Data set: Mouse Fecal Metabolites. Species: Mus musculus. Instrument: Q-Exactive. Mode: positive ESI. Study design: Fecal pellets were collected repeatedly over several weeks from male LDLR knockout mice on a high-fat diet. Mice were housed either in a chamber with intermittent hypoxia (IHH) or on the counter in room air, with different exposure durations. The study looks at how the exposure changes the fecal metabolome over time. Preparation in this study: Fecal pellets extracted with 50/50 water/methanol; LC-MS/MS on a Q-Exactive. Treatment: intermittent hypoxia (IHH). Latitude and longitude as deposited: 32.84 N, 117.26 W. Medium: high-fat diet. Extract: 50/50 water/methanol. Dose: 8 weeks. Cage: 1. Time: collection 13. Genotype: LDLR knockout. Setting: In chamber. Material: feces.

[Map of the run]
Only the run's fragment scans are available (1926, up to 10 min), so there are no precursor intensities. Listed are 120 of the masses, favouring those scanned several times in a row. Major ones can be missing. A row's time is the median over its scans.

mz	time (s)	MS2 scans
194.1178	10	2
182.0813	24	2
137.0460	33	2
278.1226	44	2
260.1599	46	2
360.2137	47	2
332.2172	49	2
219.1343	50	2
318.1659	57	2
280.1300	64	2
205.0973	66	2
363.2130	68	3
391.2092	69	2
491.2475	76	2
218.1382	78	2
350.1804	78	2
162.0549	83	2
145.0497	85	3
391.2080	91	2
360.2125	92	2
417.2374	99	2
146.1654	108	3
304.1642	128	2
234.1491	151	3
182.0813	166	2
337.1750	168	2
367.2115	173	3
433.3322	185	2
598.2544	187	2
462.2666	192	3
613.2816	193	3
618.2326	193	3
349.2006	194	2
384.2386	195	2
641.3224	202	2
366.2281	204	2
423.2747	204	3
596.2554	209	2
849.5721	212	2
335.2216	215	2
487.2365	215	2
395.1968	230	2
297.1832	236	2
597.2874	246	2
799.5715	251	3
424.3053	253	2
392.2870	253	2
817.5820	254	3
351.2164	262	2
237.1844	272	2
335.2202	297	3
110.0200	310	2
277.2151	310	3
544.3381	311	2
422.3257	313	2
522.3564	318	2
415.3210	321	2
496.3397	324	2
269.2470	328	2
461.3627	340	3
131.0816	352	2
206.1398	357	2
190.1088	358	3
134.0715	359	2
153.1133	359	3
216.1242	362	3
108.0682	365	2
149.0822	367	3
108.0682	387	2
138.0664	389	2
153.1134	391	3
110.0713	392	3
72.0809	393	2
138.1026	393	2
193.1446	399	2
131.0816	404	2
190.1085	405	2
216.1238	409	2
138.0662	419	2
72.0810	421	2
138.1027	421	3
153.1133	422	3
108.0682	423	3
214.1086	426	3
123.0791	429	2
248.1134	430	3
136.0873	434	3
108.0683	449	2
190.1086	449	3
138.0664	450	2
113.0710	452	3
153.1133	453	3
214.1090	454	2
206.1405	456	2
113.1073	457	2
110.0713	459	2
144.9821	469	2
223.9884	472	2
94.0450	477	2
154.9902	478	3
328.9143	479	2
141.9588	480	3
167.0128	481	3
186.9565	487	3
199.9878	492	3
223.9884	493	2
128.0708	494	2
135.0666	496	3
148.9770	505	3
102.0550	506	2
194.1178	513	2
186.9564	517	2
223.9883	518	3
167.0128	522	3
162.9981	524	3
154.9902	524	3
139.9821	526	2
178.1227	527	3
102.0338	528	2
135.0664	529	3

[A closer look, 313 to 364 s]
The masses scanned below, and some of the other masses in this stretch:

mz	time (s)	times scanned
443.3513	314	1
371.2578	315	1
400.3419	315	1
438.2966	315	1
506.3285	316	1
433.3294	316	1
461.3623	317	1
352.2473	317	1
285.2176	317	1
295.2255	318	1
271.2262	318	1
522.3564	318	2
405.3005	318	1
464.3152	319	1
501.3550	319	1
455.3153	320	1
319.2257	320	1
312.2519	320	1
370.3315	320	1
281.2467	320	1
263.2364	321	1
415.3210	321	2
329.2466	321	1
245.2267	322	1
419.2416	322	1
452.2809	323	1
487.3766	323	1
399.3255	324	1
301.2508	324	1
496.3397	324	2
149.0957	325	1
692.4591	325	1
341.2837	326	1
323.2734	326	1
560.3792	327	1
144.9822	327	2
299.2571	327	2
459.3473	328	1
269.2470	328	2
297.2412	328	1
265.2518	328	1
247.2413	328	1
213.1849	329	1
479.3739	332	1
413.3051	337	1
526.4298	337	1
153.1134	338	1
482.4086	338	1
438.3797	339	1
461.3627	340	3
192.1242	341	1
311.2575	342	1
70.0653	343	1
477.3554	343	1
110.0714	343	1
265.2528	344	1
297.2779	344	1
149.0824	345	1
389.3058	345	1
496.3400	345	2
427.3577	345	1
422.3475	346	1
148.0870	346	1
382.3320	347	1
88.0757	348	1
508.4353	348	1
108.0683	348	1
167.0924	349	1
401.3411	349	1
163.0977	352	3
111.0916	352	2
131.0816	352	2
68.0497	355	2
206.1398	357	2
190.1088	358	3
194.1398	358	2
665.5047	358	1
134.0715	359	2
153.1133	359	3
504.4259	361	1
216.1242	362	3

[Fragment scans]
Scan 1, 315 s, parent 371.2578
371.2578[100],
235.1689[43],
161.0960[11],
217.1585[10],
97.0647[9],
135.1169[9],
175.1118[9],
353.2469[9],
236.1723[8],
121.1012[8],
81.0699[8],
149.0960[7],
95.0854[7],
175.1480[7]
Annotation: Fragment formulas: 235.1689 C15H23O2+, 217.1585 C15H21O+, 161.0960 C11H13O+. [M+H]+ of C24H34O3, probably 3-oxochola-4,6-dien-24-oate, CC(CCC(=O)O)C1CCC2C3C=CC4=CC(=O)CCC4(C)C3CCC12C.
Possible structures for C24H34O3 [M+H]+ (probability): 3-oxochola-4,6-dien-24-oate, CC(CCC(=O)O)C1CCC2C3C=CC4=CC(=O)CCC4(C)C3CCC12C: 0.86 | C=CCC1CC2=CC(=O)CCC2(C)C2CCC3(C)C(CC(=O)O)CCC3C12: 0.03 | something else: 0.11

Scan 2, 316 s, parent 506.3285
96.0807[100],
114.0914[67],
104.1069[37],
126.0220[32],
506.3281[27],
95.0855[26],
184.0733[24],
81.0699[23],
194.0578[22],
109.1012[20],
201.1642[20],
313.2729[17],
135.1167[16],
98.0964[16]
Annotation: C29H48NO4S+; most likely C29H51NO6S as [M+H-2H2O]+. No structure assigned. Class: Steroids and steroid derivatives. A better scan would help confirm this.
Possible structures for C29H51NO6S [M+H-2H2O]+ (probability): 3alpha,7alpha-dihydroxy-5beta-cholestan-26-oyl taurine, CC(CCCC(C)C1CCC2C3C(O)CC4CC(O)CCC4(C)C3CCC12C)C(=O)NCCS(=O)(=O)O: 0.35 | something else: 0.65

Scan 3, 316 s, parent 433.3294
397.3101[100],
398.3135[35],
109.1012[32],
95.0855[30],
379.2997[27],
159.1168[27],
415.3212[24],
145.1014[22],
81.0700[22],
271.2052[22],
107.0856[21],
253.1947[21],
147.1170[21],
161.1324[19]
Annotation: The ion is C27H45O4+. Class: Steroids and steroid derivatives.
Possible structures (probability): 3beta,4beta-dihydroxycholest-5-en-26-oate, CC(CCCC(C)C1CCC2C3CC=C4C(O)C(O)CCC4(C)C3CCC12C)C(=O)O as [M+H]+: 0.05 | trihydroxycholestanoic acid, CC(CCCC(C)C1CCC2C3C(O)CC4CC(O)CCC4(C)C3CC(O)C12C)C(=O)O as [M+H-H2O]+: 0.04 | CC(CCCC(C)C1CC(O)C2C3C(O)CC4CC(O)CCC4(C)C3CCC12C)C(=O)O as [M+H-H2O]+: 0.03 | CC(CCCC(C)C1C(O)CC2C3C(O)CC4CC(O)CCC4(C)C3CCC21C)C(=O)O as [M+H-H2O]+: 0.03 | something else: 0.85

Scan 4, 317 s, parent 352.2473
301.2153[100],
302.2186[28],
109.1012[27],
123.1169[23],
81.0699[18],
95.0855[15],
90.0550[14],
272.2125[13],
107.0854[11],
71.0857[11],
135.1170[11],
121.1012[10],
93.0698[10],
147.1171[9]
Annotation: Peaks explained: 123.1169 C9H15+, 109.1012 C8H13+, 81.0699 C6H9+. Tentative composition C20H34NO4+.
Possible structures for C20H30O4 [M+NH4]+ (probability): CC(C)(OO)C1=CC2=CCC3C(C)(C(=O)O)CCCC3(C)C2CC1: 0.07 | 9,13-Epidioxy-8(14)-abieten-18-oic acid, CC(C)C12C=C3CCC4C(C)(C(=O)O)CCCC4(C)C3(CC1)OO2: 0.06 | CC(C)C1=CC23CCC4C(C)(C(=O)O)CCCC4(C)C2CC1OO3: 0.04 | something else: 0.83

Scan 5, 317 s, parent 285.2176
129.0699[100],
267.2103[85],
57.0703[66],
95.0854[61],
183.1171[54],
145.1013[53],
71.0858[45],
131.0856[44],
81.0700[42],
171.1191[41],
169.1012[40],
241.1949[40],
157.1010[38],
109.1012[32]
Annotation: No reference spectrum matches. No confident formula. Low-mass fragments fit 109.1012 C8H13+, 95.0854 C7H11+, 81.0700 C6H9+, 71.0858 C5H11+, 57.0703 C4H9+.

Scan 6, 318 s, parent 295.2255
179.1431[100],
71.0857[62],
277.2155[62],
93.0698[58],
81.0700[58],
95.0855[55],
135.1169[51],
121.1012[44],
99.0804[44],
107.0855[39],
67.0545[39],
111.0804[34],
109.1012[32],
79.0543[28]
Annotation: Assigned ions: 277.2155 C18H29O2+, 179.1431 C12H19O+, 71.0857 C5H11+. C18H31O3+; most likely C18H30O3 as [M+H]+. No structure assigned. Class: Fatty Acyls.

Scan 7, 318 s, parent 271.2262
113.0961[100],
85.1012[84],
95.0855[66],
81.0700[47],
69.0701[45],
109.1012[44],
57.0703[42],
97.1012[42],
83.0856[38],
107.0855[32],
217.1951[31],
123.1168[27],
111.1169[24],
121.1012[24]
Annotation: Assigned ions: 113.0961 C7H13O+, 95.0855 C7H11+, 85.1012 C6H13+. C16H31O3+; most likely C16H30O3 as [M+H]+. No structure assigned.

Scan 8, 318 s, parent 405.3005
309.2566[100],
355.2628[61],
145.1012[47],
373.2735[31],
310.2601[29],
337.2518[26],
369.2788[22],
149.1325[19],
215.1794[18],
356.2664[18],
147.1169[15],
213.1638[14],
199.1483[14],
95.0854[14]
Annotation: Fragments: 355.2628 C24H35O2+, 309.2566 C23H33+. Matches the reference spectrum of methyl (3alpha)-3-hydroxy-12-oxocholan-24-oate. Formula C25H40O4, ion [M+H]+, structure COC(=O)CCC(C)C1CCC2C3CCC4CC(O)CCC4(C)C3CC(=O)C12C. (Lipids and lipid-like molecules / Steroids and steroid derivatives)

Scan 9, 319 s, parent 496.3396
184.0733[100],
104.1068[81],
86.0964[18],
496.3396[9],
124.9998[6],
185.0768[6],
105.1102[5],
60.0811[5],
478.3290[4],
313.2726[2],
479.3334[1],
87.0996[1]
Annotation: Assigned product ions: 184.0733 C5H15NO4P+, 104.1068 C5H14NO+. LPC 16:0, C24H50NO7P, [M+H]+; lysophosphatidylcholine by its class-specific fragments.

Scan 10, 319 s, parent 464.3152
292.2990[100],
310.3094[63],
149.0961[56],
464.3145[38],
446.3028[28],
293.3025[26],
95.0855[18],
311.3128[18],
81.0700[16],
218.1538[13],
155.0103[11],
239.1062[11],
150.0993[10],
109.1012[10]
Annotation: Level 3: C23H46NO6P | [M+H]+ | LPE O-18:2 or isomer.

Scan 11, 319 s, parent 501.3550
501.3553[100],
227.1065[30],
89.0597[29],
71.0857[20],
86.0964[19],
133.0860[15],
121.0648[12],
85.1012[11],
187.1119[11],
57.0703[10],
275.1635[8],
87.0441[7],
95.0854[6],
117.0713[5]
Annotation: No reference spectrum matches. Tentative formulas, best first: C26H49N2O7+, score 0.10. Low-mass fragments fit 89.0597 C4H9O2+, 86.0964 C5H12N+, 85.1012 C6H13+, 71.0857 C5H11+, 57.0703 C4H9+.

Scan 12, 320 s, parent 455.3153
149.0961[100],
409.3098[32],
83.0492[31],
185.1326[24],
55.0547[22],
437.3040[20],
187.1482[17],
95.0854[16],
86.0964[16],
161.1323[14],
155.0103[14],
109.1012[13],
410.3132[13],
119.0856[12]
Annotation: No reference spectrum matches. No confident formula. Neutral losses: H2O to 437.3040, CH2O2 to 409.3098. Low-mass fragments fit 161.1323 C12H17+, 109.1012 C8H13+, 95.0854 C7H11+, 86.0964 C5H12N+, 55.0547 C4H7+.

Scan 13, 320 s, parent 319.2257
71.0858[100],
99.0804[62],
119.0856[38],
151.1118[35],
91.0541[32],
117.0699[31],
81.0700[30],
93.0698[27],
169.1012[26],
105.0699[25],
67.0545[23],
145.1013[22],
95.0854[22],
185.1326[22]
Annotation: The ion is C20H31O3+.

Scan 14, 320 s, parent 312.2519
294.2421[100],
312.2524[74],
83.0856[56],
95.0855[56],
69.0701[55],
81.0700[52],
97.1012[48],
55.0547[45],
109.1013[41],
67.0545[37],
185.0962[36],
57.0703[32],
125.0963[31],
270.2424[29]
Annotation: Appears at about the same time as scan 6, and together they fit one molecule, C18H30O3, as [M+H]+ there and [M+NH4]+ here. So this ion is probably C18H34NO3+.

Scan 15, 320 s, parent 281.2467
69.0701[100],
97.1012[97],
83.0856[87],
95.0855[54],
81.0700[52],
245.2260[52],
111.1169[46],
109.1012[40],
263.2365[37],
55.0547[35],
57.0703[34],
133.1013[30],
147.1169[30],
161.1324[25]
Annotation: The ion is C18H33O2+. Class: Fatty Acyls.

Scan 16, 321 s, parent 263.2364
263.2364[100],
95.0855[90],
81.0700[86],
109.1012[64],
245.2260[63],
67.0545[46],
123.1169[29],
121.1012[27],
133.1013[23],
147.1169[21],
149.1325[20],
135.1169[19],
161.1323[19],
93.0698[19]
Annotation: Fragments: 95.0855 C7H11+, 81.0700 C6H9+. The ion is C18H31O+.

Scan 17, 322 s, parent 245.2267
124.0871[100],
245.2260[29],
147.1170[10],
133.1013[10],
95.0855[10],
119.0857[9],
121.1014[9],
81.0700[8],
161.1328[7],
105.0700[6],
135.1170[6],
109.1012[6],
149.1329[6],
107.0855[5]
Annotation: The ion is C18H29+. Much of the strong signal is not assigned to this ion.

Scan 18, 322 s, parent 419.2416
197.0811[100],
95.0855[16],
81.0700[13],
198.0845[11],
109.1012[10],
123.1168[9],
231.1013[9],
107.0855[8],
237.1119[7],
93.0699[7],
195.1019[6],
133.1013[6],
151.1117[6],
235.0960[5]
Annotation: Peaks explained: 197.0811 C10H13O4+, 95.0855 C7H11+. C24H35O6+; most likely C24H34O6 as [M+H]+. No structure assigned. Class: Prenol lipids.
Possible structures for C24H34O6 [M+H]+ (probability): COC1=C(OC)C(=O)C(CC=C(C)CCC=C(C)CCCC(C)C(=O)O)=C(C)C1=O (in silico): 0.11 | something else: 0.89

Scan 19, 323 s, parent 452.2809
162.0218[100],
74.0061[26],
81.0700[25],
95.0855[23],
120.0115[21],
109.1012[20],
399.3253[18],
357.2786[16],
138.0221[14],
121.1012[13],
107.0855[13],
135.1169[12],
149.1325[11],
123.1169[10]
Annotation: Peaks explained: 162.0218 C5H8NO3S+, 81.0700 C6H9+, 74.0061 C2H4NS+. [M+H]+ of C25H41NO4S; best candidate, uncertain: CC(=O)NC(CS(=O)CC=C(C)CCC=C(C)CCC=C(C)CCC=C(C)C)C(=O)O.
Possible structures for C25H41NO4S [M+H]+ (probability): CC(=O)NC(CS(=O)CC=C(C)CCC=C(C)CCC=C(C)CCC=C(C)C)C(=O)O: 0.51 | something else: 0.49

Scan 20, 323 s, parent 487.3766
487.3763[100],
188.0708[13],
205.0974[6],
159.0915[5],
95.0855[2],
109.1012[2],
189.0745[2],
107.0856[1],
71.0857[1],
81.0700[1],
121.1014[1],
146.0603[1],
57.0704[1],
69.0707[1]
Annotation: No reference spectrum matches. No confident formula. Low-mass fragments fit 159.0915 C10H11N2+, 109.1012 C8H13+, 107.0856 C8H11+, 95.0855 C7H11+, 71.0857 C5H11+.

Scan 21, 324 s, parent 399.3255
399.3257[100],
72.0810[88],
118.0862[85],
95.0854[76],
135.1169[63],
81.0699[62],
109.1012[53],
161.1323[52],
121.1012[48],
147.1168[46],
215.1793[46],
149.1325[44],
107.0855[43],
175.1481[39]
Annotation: The ion is C27H43O2+. Class: Steroids and steroid derivatives.
Possible structures (probability): 3-hydroxy-5-cholestenoic acid, CC(CCCC(C)C1CCC2C3CC=C4CC(O)CCC4(C)C3CCC12C)C(=O)O as [M+H-H2O]+: 0.11 | 3beta,7beta-Dihydroxy-5beta-cholestan-26-oic acid, CC(CCCC(C)C1CCC2C3C(O)CC4CC(O)CCC4(C)C3CCC12C)C(=O)O as [M+H-2H2O]+: 0.08 | CC(CCC(O)C(C)C(=O)O)C1CCC2C3CCC4CC(O)CCC4(C)C3CCC12C as [M+H-2H2O]+: 0.03 | something else: 0.78

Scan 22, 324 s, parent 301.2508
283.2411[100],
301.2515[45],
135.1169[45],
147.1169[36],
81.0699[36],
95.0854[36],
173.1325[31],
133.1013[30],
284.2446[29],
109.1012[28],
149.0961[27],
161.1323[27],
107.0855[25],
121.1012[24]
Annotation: The ion is C21H33O+. Class: Steroids and steroid derivatives. A better scan would help confirm this.
Possible structures (probability): 3alpha-hydroxy-5alpha-pregnan-20-one, CC(=O)C1CCC2C3CCC4CC(O)CCC4(C)C3CCC12C as [M+H-H2O]+: 0.36 | CC12CCCCC1=CCC1C2CCC2(C)C(CC=O)CCC12 as [M+H]+: 0.06 | CC(=O)C1CCC2C3CCC4CCCCC4(C)C3CC(O)C12C as [M+H-H2O]+: 0.05 | CC12CCC3C(CCC4CC(O)CCC43C)C1CCC2CC=O as [M+H-H2O]+: 0.04 | something else: 0.49

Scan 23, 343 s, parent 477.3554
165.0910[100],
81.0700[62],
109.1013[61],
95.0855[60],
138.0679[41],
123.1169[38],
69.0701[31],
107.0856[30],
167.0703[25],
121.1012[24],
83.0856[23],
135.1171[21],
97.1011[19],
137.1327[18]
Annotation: The ion is C29H49O5+. Another ion of the same compound would help confirm this.

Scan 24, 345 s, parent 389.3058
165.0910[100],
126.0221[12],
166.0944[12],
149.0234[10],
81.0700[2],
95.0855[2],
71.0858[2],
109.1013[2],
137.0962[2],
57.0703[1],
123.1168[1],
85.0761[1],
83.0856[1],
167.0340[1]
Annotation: Assigned ions: 165.0910 C10H13O2+, 149.0234 C8H5O3+. C25H41O3+; most likely C25H40O3 as [M+H]+. No structure assigned. Class: Benzopyrans.
Possible structures for C25H40O3 [M+H]+ (probability): CC(=O)C(C)CCCC(C)CCCC1(C)CCc2c(C)c(O)c(C)c(C)c2O1: 0.45 | CCCCCCCCCCC1(C)CCc2c(C)c(OC(C)=O)c(C)c(C)c2O1: 0.04 | Cc1c(C)c2c(c(C)c1O)CCC(C)(CCCC(C)CCCC(C)CC=O)O2 (in silico): 0.03 | something else: 0.48

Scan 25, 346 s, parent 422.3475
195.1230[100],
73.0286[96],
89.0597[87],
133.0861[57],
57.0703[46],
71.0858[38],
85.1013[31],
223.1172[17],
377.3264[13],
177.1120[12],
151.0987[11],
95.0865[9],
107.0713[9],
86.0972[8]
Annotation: Assigned ions: 195.1230 C8H19O5+, 73.0286 C3H5O2+, 57.0703 C4H9+. C22H48NO6+; most likely C22H44O6 as [M+NH4]+. No structure assigned. Class: Carboxylic acids and derivatives.
Possible structures for C22H44O6 [M+NH4]+ (probability): CCCCCCCCCCCCCOCCOCCOCCOCCOC=O (in silico): 0.20 | something else: 0.80

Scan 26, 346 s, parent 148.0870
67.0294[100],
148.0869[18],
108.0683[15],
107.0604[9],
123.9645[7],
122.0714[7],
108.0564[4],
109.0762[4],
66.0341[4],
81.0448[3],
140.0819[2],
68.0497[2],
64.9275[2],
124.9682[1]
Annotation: The ion is C8H10N3+.

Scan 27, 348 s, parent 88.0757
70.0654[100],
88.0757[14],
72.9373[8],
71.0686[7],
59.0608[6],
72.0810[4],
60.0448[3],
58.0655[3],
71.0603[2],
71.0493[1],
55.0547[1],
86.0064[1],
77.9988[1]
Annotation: C4H10NO+; most likely C4H9NO as [M+H]+. No structure assigned.
Possible structures for C4H9NO [M+H]+ (probability): 4-Aminobutanal, NCCCC=O: 0.13 | something else: 0.87

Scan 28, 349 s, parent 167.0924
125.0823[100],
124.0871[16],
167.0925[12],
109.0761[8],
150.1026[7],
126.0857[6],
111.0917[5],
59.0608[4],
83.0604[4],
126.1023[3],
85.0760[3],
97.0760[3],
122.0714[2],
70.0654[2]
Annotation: Fragments: 125.0823 C5H9N4+, 124.0871 C6H10N3+, 109.0761 C6H9N2+. C7H11N4O+; most likely C7H10N4O as [M+H]+. No structure assigned.
Possible structures for C7H10N4O [M+H]+ (probability): CC(=O)Nc1nc(C)nc(C)n1 (in silico): 0.06 | CC(=O)Nc1nnc(C)c(C)n1 (in silico): 0.05 | N-[6-(methylamino)pyrimidin-4-yl]acetamide, CNc1cc(NC(C)=O)ncn1: 0.04 | something else: 0.85

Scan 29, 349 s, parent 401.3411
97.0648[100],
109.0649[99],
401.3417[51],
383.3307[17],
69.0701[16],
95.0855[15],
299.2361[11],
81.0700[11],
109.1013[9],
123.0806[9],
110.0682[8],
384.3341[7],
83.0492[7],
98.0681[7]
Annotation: C27H45O2+; most likely C27H44O2 as [M+H]+. No structure assigned. Class: Steroids and steroid derivatives.
Possible structures for C27H44O2 [M+H]+ (probability): CC(C)CC(O)CC(C)C1CCC2C3CCC4=CC(=O)CCC4(C)C3CCC12C: 0.23 | 3-oxocholest-4-en-26-ol, CC(CO)CCCC(C)C1CCC2C3CCC4=CC(=O)CCC4(C)C3CCC12C: 0.08 | CC(CCCC(C)(C)O)C1CCC2C3CC=C4CC(=O)CCC4(C)C3CCC12C: 0.03 | something else: 0.66

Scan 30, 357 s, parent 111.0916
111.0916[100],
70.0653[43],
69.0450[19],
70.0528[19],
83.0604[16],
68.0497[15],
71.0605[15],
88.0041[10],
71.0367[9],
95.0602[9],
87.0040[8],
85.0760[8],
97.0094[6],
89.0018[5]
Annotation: The ion is C6H11N2+.

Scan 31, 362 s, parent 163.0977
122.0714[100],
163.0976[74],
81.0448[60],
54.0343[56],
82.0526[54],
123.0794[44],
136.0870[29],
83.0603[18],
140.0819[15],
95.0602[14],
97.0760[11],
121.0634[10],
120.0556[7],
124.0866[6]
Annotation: The ion is C8H11N4+.

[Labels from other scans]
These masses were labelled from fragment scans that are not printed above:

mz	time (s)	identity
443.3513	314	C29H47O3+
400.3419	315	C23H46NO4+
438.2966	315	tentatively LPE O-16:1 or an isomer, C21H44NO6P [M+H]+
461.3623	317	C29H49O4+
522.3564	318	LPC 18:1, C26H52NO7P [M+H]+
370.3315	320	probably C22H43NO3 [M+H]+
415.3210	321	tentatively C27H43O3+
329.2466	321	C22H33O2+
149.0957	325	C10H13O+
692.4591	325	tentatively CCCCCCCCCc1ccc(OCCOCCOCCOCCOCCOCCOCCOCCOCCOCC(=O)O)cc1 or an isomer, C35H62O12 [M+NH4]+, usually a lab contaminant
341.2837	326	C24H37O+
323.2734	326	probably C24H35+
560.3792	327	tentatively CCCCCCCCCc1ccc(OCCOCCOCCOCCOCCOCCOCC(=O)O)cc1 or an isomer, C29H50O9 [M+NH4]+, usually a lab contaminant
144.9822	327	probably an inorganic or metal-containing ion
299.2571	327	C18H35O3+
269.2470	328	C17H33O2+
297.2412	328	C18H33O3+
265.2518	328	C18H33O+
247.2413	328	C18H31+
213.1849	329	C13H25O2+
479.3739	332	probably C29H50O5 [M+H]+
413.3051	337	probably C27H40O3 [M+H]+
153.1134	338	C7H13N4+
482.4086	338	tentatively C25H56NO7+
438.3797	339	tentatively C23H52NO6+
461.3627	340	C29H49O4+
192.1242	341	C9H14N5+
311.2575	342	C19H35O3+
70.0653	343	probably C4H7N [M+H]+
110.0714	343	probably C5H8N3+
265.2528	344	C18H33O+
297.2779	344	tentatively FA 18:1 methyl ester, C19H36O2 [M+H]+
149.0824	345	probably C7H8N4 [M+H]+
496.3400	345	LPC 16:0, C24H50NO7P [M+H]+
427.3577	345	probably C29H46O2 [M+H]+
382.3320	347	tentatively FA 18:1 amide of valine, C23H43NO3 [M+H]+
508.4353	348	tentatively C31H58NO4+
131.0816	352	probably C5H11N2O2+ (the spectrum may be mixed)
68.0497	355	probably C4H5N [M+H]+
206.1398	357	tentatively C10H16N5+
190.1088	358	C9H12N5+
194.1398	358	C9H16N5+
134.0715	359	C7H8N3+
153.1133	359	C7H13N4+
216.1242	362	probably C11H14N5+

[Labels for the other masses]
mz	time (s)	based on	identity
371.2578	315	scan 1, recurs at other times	likely 3-oxochola-4,6-dien-24-oate, C24H34O3 [M+H]+ (perhaps background, or a peak's tail)
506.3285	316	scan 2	probably C29H51NO6S [M+H-2H2O]+
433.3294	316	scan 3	C27H45O4+
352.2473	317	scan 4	tentatively C20H34NO4+
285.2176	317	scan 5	unknown
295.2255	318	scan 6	probably C18H30O3 [M+H]+
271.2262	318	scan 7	probably C16H30O3 [M+H]+
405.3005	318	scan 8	putatively methyl (3alpha)-3-hydroxy-12-oxocholan-24-oate, C25H40O4 [M+H]+
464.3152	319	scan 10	tentatively LPE O-18:2 or an isomer, C23H46NO6P [M+H]+
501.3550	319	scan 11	unknown
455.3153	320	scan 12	unknown
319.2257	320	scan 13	C20H31O3+
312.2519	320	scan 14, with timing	probably [M+NH4]+ of the molecule that gives 295.2255 (C18H30O3)
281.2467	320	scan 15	C18H33O2+
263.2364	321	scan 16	C18H31O+
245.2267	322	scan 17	probably C18H29+ (the spectrum may be mixed)
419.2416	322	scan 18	probably C24H34O6 [M+H]+
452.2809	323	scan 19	tentatively CC(=O)NC(CS(=O)CC=C(C)CCC=C(C)CCC=C(C)CCC=C(C)C)C(=O)O, C25H41NO4S [M+H]+
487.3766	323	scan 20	unknown
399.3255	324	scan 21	C27H43O2+
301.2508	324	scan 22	probably C21H33O+
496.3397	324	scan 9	LPC 16:0, C24H50NO7P [M+H]+
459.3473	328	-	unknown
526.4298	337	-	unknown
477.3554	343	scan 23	probably C29H49O5+
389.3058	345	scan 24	probably C25H40O3 [M+H]+
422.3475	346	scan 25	probably C22H44O6 [M+NH4]+
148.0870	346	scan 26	C8H10N3+
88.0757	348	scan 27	probably C4H9NO [M+H]+
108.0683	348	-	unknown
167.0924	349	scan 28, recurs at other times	probably C7H10N4O [M+H]+ (perhaps background, or a peak's tail)
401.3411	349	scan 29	probably C27H44O2 [M+H]+
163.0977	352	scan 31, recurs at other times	C8H11N4+ (perhaps background, or a peak's tail)
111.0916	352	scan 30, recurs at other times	C6H11N2+ (perhaps background, or a peak's tail)
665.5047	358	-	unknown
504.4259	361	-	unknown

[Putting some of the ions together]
- At 318 s, 2 masses probably come from one molecule, C18H30O3: 295.2255 [M+H]+ and 312.2519 [M+NH4]+.